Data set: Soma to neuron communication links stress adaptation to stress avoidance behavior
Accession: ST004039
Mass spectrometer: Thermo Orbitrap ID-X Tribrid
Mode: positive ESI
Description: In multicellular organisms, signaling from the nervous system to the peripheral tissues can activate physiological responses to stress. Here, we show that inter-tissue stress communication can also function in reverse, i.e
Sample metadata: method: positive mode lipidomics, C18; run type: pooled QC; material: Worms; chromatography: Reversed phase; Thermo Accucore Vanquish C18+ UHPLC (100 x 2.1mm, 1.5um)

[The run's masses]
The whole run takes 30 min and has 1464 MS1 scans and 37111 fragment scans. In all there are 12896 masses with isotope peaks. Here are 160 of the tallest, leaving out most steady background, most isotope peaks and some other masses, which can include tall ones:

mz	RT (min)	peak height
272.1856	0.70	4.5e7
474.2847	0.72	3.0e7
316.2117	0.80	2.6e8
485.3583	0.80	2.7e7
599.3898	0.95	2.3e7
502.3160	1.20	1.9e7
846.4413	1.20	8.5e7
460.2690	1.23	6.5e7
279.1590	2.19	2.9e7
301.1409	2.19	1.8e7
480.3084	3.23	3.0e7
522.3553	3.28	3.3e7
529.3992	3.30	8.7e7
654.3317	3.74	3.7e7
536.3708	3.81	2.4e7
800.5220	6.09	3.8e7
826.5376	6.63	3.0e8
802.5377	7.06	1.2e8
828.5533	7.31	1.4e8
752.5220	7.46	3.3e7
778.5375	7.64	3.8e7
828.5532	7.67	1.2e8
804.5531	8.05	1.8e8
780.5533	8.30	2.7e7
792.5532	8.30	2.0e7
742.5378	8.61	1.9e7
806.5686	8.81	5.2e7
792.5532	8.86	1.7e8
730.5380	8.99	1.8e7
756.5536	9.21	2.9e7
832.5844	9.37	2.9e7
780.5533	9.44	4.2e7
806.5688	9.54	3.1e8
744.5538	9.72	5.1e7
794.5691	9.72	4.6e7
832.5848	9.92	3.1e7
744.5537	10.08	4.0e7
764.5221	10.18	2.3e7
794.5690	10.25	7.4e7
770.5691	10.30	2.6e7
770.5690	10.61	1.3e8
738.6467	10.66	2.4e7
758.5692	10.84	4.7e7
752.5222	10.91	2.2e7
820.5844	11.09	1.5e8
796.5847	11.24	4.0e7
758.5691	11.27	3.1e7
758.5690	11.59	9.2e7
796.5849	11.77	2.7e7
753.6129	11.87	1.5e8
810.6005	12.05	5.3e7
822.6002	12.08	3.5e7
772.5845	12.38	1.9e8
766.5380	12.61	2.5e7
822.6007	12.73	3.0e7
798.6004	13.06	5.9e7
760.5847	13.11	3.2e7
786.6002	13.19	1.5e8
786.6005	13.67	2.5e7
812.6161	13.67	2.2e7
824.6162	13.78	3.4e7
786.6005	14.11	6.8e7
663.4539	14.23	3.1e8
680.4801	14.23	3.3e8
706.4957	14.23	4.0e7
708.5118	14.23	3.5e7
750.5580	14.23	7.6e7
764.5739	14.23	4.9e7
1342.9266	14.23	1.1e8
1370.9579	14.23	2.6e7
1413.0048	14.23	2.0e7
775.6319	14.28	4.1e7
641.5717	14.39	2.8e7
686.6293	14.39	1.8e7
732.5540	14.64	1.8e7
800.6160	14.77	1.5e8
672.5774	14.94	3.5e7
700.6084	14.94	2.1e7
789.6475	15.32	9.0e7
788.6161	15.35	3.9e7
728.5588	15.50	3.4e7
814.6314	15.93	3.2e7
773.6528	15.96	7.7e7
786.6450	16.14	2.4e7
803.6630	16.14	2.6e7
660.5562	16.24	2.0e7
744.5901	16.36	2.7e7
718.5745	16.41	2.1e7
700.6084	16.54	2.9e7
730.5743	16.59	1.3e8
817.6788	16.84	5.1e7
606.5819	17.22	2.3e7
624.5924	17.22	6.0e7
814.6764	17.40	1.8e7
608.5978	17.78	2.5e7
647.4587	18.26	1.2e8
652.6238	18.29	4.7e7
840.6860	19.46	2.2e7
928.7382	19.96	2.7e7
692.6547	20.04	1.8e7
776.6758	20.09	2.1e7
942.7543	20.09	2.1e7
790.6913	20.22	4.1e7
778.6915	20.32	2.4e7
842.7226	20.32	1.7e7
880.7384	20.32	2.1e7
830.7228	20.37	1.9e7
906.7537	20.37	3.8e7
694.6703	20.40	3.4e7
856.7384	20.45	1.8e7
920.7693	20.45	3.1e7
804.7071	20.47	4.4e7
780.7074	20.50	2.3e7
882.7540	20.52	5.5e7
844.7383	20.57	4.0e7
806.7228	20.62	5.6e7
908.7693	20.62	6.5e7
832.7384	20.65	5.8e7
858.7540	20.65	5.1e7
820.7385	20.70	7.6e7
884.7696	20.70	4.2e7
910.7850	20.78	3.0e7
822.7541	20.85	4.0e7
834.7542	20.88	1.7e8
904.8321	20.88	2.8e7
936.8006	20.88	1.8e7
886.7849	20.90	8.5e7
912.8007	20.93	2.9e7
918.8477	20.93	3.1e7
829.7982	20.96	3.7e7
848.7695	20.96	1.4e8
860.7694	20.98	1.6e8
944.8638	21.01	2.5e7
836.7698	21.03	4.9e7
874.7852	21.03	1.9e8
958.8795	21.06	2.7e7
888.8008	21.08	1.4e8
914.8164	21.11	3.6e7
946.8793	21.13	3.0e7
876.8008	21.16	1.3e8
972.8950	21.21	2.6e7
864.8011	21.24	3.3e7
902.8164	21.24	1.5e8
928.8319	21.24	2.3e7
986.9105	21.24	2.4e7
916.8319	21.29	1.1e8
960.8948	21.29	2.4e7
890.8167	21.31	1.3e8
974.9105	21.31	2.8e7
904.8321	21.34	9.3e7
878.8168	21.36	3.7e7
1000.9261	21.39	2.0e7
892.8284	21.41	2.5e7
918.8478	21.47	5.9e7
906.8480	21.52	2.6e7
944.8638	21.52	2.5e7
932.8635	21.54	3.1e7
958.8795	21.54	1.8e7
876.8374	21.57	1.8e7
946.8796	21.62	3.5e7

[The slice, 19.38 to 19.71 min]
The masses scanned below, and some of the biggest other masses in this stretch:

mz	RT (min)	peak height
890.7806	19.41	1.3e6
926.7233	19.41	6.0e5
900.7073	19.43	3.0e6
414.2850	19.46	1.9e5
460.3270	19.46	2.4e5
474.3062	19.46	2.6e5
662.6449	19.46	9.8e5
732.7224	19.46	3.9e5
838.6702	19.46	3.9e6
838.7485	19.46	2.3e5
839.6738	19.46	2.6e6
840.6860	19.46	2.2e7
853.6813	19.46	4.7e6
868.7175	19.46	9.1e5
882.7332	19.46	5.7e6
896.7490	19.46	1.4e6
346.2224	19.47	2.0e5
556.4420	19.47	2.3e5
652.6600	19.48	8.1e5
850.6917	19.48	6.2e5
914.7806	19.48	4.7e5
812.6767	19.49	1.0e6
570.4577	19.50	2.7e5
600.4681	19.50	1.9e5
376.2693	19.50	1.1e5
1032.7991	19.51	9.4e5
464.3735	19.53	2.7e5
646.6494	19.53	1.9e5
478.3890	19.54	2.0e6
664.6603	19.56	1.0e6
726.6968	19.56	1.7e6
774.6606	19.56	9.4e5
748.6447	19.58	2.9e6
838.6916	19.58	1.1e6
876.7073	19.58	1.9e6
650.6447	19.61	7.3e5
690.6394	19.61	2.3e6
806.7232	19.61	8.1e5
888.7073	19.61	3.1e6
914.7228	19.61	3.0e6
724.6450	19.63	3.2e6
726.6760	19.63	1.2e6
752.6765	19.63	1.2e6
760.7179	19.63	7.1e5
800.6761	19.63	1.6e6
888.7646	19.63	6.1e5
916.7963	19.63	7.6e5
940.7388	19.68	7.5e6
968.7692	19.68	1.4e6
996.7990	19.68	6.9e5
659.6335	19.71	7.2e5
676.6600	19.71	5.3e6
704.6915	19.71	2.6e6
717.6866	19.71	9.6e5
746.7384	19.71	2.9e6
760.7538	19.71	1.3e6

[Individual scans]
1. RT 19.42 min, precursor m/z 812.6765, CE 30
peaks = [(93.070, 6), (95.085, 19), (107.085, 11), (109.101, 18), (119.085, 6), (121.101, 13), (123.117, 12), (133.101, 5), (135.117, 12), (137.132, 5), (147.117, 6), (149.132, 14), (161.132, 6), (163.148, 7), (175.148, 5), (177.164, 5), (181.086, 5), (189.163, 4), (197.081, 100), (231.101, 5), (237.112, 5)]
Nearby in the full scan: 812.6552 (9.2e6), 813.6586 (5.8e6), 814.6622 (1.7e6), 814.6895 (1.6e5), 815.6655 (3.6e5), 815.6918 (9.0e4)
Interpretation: Likely formula C51H86O6 ([M+NH4]+, ion C51H90NO6+).
Annotated peaks:
  93.070 = C7H9+
  95.085 = C7H11+
  107.085 = C8H11+
  109.101 = C8H13+
  119.085 = C9H11+
  121.101 = C9H13+
  123.117 = C9H15+
  133.101 = C10H13+
  135.117 = C10H15+
  137.132 = C10H17+
  147.117 = C11H15+
  149.132 = C11H17+
  161.132 = C12H17+
  163.148 = C12H19+
  175.148 = C13H19+
  177.164 = C13H21+
  181.086 = C10H13O3+
  189.163 = C14H21+
  197.081 = C10H13O4+
  231.101 = C14H15O3+
  237.112 = C13H17O4+

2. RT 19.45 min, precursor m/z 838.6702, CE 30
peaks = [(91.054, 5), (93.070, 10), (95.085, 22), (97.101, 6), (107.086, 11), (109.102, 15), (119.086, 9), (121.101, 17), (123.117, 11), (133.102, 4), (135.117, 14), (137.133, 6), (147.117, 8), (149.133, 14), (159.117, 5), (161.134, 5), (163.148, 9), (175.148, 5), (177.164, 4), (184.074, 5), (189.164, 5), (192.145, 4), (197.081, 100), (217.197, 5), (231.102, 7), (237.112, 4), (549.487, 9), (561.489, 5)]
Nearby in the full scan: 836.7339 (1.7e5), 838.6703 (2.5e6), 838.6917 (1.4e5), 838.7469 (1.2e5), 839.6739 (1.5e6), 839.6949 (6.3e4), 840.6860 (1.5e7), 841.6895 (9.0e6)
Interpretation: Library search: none. No formula scored well. Fragments with one fitting formula: 163.148 C12H19+, 159.117 C12H15+, 147.117 C11H15+, 137.133 C10H17+, 135.117 C10H15+, 123.117 C9H15+, 121.101 C9H13+, 107.086 C8H11+, 97.101 C7H13+, 95.085 C7H11+, 93.070 C7H9+, 91.054 C7H7+.

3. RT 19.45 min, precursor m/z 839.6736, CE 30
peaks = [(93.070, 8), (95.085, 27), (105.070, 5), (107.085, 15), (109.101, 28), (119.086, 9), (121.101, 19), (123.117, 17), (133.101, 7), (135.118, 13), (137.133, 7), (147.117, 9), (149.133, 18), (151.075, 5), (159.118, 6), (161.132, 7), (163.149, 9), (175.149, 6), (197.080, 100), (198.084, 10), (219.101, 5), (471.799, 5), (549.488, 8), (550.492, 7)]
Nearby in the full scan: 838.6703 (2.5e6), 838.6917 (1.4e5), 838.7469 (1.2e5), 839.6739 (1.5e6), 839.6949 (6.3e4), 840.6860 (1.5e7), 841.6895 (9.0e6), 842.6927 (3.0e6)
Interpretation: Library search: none. No formula scored well. Fragments with one fitting formula: 161.132 C12H17+, 149.133 C11H17+, 147.117 C11H15+, 137.133 C10H17+, 133.101 C10H13+, 121.101 C9H13+, 109.101 C8H13+, 107.085 C8H11+, 95.085 C7H11+, 93.070 C7H9+.

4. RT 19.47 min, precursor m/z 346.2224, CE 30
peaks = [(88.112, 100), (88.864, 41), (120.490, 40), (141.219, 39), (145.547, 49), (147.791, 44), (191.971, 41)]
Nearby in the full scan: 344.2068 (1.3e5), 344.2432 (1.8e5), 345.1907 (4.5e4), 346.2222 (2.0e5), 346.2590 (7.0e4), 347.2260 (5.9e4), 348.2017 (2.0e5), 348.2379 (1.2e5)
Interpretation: Best ion formula, uncertain: C17H32NO6+. This scan alone may not settle the call. Some main peaks are unassigned, so the spectrum may be mixed.

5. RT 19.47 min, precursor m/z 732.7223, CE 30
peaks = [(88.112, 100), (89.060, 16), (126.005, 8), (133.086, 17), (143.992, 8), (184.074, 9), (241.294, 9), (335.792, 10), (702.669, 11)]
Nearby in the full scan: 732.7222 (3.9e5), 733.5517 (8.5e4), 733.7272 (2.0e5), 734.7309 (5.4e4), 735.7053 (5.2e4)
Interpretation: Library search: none. No formula scored well. Fragments with one fitting formula: 89.060 C4H9O2+, 88.112 C5H14N+.

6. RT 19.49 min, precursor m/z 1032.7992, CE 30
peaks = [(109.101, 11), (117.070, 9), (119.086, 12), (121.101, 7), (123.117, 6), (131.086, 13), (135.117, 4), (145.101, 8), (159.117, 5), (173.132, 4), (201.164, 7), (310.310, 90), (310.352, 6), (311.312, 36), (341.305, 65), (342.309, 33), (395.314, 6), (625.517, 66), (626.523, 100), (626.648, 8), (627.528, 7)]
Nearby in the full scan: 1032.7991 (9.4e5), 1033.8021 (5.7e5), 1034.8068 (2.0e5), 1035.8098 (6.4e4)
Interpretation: The ion is C61H111NO9P+. Class: Glycerophospholipids.
Annotated peaks:
  109.101 = C8H13+
  117.070 = C9H9+
  119.086 = C9H11+
  121.101 = C9H13+
  123.117 = C9H15+
  131.086 = C10H11+
  135.117 = C10H15+
  145.101 = C11H13+
  159.117 = C12H15+
  173.132 = C13H17+
  201.164 = C15H21+
  310.310 = C20H40NO+
  341.305 = C21H41O3+
  395.314 = C24H43O4+

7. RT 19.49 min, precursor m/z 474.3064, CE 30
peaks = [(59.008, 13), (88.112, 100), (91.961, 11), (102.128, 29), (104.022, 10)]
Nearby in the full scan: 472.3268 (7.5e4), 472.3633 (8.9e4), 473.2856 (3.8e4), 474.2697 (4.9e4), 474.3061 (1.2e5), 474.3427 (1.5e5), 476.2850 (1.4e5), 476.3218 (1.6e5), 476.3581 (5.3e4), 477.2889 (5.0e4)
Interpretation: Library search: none. No formula scored well. Fragments with one fitting formula: 102.128 C6H16N+, 88.112 C5H14N+. The spectrum may be mixed.

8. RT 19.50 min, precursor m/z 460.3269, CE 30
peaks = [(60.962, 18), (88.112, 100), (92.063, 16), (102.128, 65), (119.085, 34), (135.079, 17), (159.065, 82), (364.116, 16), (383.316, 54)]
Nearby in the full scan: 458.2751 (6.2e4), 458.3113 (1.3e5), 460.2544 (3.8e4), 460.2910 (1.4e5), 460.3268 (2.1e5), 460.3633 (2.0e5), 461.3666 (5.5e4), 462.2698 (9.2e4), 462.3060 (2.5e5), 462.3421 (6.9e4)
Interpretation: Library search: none. Formula candidates: C24H46NO7+, score 0.37. Fragments with one fitting formula: 159.065 C7H11O4+, 119.085 C9H11+, 102.128 C6H16N+, 88.112 C5H14N+. The spectrum may be mixed.

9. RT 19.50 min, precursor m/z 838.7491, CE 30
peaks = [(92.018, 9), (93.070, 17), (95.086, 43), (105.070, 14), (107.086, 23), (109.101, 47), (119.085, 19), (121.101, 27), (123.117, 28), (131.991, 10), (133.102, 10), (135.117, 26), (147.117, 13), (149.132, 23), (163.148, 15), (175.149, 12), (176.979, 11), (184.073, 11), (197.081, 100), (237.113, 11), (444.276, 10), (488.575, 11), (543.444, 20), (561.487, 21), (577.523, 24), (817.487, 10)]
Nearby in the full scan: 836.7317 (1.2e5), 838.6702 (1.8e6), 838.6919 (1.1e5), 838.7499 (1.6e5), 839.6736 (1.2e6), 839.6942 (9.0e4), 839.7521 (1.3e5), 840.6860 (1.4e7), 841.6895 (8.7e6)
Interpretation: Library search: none. No formula scored well. Fragments with one fitting formula: 149.132 C11H17+, 135.117 C10H15+, 121.101 C9H13+, 119.085 C9H11+, 109.101 C8H13+, 107.086 C8H11+, 95.086 C7H11+, 93.070 C7H9+. The spectrum may be mixed.

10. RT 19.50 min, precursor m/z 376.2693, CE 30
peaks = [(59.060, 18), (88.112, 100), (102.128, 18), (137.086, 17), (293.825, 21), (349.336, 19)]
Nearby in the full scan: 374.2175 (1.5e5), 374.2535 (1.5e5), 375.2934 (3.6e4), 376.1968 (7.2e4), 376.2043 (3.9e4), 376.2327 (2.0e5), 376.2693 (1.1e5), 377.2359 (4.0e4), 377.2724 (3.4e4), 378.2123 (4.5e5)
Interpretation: Best ion formula, uncertain: C19H38NO6+. This scan alone may not settle the call. The spectrum may be mixed.
Annotated peaks:
  88.112 = C5H14N+
  102.128 = C6H16N+

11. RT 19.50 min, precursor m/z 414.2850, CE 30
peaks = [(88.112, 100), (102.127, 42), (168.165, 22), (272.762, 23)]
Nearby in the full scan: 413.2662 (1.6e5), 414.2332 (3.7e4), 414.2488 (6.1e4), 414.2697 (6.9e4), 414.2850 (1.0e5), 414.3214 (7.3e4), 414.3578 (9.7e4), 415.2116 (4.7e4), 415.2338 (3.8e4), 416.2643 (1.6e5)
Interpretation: Best ion formula, uncertain: C22H40NO6+. This ion alone may not settle the call. The spectrum may be mixed.
Annotated peaks:
  88.112 = C5H14N+
  102.127 = C6H16N+

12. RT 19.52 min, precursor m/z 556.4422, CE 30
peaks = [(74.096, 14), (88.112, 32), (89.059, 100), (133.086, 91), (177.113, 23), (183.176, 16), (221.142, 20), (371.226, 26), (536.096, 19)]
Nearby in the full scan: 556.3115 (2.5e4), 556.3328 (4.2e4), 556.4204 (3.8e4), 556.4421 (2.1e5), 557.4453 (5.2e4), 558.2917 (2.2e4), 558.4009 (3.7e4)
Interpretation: The ion is C28H62NO9+. Class: Organooxygen compounds.
Annotated peaks:
  89.059 = C4H9O2+
  133.086 = C6H13O3+
  221.142 = C13H19NO2+•
  371.226 = C16H35O9+

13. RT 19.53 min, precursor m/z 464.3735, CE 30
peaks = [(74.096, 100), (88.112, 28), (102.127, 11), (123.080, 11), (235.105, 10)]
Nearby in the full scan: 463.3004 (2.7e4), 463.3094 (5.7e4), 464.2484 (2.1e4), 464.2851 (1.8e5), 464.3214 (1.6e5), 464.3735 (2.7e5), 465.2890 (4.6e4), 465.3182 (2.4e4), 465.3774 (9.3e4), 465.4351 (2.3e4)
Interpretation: The ion is C28H50NO4+.
Annotated peaks:
  74.096 = C4H12N+
  88.112 = C5H14N+
  102.127 = C6H16N+
  123.080 = C8H11O+

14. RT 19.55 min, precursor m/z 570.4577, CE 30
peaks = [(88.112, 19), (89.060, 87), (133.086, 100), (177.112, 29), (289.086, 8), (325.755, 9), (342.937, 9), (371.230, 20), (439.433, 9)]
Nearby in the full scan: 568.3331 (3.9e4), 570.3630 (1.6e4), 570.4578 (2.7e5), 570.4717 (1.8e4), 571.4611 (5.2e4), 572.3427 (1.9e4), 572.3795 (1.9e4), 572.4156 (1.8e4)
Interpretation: Likely formula C29H60O9 ([M+NH4]+, ion C29H64NO9+). Class: Organooxygen compounds.
Annotated peaks:
  89.060 = C4H9O2+
  133.086 = C6H13O3+
  177.112 = C8H17O4+
Ranked candidates for C29H60O9 [M+NH4]+:
  CCCCCCCCCCCC(C)OCCOCCOCCOCCOCCOCCOCCOCCO (26%)
  CCCCCCCCCCCCCOCCOCCOCCOCCOCCOCCOCCOCCO (14%)
  CCCCCCCCCCC(CC)OCCOCCOCCOCCOCCOCCOCCOCCO (in silico) (4%)
  CCCCCCC(CCCCCC)OCCOCCOCCOCCOCCOCCOCCOCCO (in silico) (3%)
  other (53%)

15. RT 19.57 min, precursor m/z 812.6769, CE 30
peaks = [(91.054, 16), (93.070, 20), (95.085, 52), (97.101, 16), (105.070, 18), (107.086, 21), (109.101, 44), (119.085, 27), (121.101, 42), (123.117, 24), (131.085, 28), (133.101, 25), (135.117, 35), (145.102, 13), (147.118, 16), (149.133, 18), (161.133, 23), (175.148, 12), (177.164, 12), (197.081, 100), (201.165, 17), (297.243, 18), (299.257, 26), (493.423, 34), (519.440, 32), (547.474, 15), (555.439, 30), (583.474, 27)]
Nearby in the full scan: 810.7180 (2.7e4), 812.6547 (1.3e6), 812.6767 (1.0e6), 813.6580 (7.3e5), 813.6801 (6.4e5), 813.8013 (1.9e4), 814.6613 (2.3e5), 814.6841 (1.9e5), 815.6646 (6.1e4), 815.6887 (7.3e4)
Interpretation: Best ion formula, uncertain: C51H90NO6+.
Annotated peaks:
  91.054 = C7H7+
  93.070 = C7H9+
  95.085 = C7H11+
  97.101 = C7H13+
  105.070 = C8H9+
  107.086 = C8H11+
  109.101 = C8H13+
  119.085 = C9H11+
  121.101 = C9H13+
  123.117 = C9H15+
  131.085 = C10H11+
  133.101 = C10H13+
  135.117 = C10H15+
  145.102 = C11H13+
  149.133 = C11H17+
  161.133 = C12H17+
  175.148 = C13H19+
  177.164 = C13H21+
  197.081 = C10H13O4+
  299.257 = C18H35O3+
  493.423 = C31H57O4+
  519.440 = C33H59O4+
  547.474 = C38H61NO+•
  555.439 = C36H59O4+

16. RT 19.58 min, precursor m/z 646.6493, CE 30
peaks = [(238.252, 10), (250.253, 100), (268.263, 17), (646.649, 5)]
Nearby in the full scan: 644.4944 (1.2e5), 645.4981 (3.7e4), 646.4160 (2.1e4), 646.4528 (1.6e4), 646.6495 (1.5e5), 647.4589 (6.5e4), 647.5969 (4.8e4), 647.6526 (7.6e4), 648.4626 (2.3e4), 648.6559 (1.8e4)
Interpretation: The ion is C43H84NO2+. Class: Sphingolipids.
Annotated peaks:
  238.252 = C16H32N+
  250.253 = C17H32N+
  268.263 = C17H34NO+
  646.649 = C43H84NO2+ precursor

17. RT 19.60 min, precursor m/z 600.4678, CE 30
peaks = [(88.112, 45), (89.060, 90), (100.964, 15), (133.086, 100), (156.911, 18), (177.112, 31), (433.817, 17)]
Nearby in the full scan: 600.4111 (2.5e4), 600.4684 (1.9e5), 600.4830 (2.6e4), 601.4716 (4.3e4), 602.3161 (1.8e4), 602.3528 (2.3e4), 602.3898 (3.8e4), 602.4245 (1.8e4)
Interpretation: The ion is C30H66NO10+. Class: Organooxygen compounds.
Annotated peaks:
  89.060 = C4H9O2+
  133.086 = C6H13O3+
  177.112 = C8H17O4+

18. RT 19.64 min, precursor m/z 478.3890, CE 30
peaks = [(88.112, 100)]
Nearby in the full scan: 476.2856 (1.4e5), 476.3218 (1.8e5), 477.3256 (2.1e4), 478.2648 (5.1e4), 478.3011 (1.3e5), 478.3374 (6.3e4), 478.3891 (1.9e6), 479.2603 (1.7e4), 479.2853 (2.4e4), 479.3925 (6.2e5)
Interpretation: The ion is C29H52NO4+.
Annotated peaks:
  88.112 = C5H14N+

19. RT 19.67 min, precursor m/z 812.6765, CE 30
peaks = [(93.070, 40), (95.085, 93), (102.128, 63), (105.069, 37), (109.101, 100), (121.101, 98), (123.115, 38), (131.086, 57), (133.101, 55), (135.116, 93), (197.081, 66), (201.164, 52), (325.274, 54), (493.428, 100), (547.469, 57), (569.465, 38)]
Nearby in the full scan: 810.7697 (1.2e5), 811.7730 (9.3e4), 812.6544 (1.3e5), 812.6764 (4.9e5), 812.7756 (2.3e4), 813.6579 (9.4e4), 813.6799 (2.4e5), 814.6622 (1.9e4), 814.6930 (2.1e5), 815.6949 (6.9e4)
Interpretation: The ion is C51H90NO6+. Class: Glycerolipids.
Annotated peaks:
  93.070 = C7H9+
  95.085 = C7H11+
  105.069 = C8H9+
  109.101 = C8H13+
  121.101 = C9H13+
  131.086 = C10H11+
  133.101 = C10H13+
  135.116 = C10H15+
  197.081 = C10H13O4+
  201.164 = C15H21+
  325.274 = C20H37O3+
  493.428 = C34H55NO+•

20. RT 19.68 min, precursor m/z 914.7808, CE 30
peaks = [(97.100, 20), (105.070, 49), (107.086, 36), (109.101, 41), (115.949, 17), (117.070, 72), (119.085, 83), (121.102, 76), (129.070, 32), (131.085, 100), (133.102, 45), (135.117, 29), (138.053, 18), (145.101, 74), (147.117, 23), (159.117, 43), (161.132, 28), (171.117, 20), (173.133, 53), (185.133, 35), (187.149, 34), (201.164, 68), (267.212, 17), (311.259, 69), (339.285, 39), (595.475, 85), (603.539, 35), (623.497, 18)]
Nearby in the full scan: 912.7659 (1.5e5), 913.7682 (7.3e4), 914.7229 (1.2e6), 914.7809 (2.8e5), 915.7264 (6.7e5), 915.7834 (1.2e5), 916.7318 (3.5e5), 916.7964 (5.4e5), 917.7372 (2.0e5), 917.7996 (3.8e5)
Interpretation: The ion is C57H104NO7+. Class: Glycerolipids.
Annotated peaks:
  97.100 = C7H13+
  105.070 = C8H9+
  107.086 = C8H11+
  109.101 = C8H13+
  117.070 = C9H9+
  119.085 = C9H11+
  121.102 = C9H13+
  129.070 = C10H9+
  131.085 = C10H11+
  133.102 = C10H13+
  135.117 = C10H15+
  145.101 = C11H13+
  147.117 = C11H15+
  159.117 = C12H15+
  161.132 = C12H17+
  171.117 = C13H15+
  173.133 = C13H17+
  201.164 = C15H21+
  311.259 = C22H33N+•

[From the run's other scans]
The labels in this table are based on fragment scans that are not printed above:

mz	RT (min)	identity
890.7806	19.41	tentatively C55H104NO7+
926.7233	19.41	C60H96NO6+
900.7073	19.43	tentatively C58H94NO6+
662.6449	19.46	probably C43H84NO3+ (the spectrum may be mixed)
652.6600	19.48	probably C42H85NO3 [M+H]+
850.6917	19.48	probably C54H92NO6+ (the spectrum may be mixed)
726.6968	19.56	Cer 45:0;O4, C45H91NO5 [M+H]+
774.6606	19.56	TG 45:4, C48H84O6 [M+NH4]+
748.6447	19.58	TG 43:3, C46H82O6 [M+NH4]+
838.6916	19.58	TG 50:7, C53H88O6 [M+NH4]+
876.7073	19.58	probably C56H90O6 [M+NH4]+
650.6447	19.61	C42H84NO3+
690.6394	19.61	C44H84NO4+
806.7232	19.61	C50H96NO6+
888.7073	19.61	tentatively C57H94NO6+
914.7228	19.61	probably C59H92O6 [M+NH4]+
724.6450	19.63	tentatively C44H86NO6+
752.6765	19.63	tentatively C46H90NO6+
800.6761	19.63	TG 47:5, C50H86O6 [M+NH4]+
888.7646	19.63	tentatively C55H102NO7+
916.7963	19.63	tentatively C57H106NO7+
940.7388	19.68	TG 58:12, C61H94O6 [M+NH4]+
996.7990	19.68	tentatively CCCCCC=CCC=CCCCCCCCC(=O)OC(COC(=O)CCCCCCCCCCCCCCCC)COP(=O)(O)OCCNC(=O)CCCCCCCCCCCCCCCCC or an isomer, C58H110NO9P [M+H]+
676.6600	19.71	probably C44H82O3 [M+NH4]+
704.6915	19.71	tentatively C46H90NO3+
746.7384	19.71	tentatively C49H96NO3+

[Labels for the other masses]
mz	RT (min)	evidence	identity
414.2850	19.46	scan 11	tentatively C22H40NO6+ (the spectrum may be mixed)
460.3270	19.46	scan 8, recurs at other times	unknown (perhaps background, or a peak's tail)
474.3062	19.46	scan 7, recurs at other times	unknown (perhaps background, or a peak's tail)
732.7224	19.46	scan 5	unknown
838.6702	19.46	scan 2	unknown
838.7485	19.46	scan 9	unknown
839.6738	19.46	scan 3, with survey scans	probably an isotope peak of 838.6702
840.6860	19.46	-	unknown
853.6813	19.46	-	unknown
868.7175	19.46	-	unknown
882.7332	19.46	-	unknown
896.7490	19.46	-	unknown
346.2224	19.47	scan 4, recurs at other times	tentatively C17H32NO6+ (the spectrum may be mixed) (perhaps background, or a peak's tail)
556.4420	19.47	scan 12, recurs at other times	C28H62NO9+ (perhaps background, or a peak's tail)
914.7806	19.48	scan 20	C57H104NO7+
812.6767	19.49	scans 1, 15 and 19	probably C51H86O6 [M+NH4]+
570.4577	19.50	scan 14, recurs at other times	probably C29H60O9 [M+NH4]+ (perhaps background, or a peak's tail)
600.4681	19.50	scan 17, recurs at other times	C30H66NO10+ (perhaps background, or a peak's tail)
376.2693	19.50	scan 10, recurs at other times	tentatively C19H38NO6+ (the spectrum may be mixed) (perhaps background, or a peak's tail)
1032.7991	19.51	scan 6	C61H111NO9P+
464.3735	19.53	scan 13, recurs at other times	C28H50NO4+ (perhaps background, or a peak's tail)
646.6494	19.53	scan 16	C43H84NO2+
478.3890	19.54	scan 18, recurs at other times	C29H52NO4+ (perhaps background, or a peak's tail)
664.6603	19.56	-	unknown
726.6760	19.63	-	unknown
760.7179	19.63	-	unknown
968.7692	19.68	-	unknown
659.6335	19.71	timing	probably [M+H]+ of the molecule that gives 676.6600 (C44H82O3)
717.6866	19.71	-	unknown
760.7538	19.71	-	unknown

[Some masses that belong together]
- At 19.71 min, 2 masses probably come from one molecule, C44H82O3: 676.6600 [M+NH4]+ and 659.6335 [M+H]+.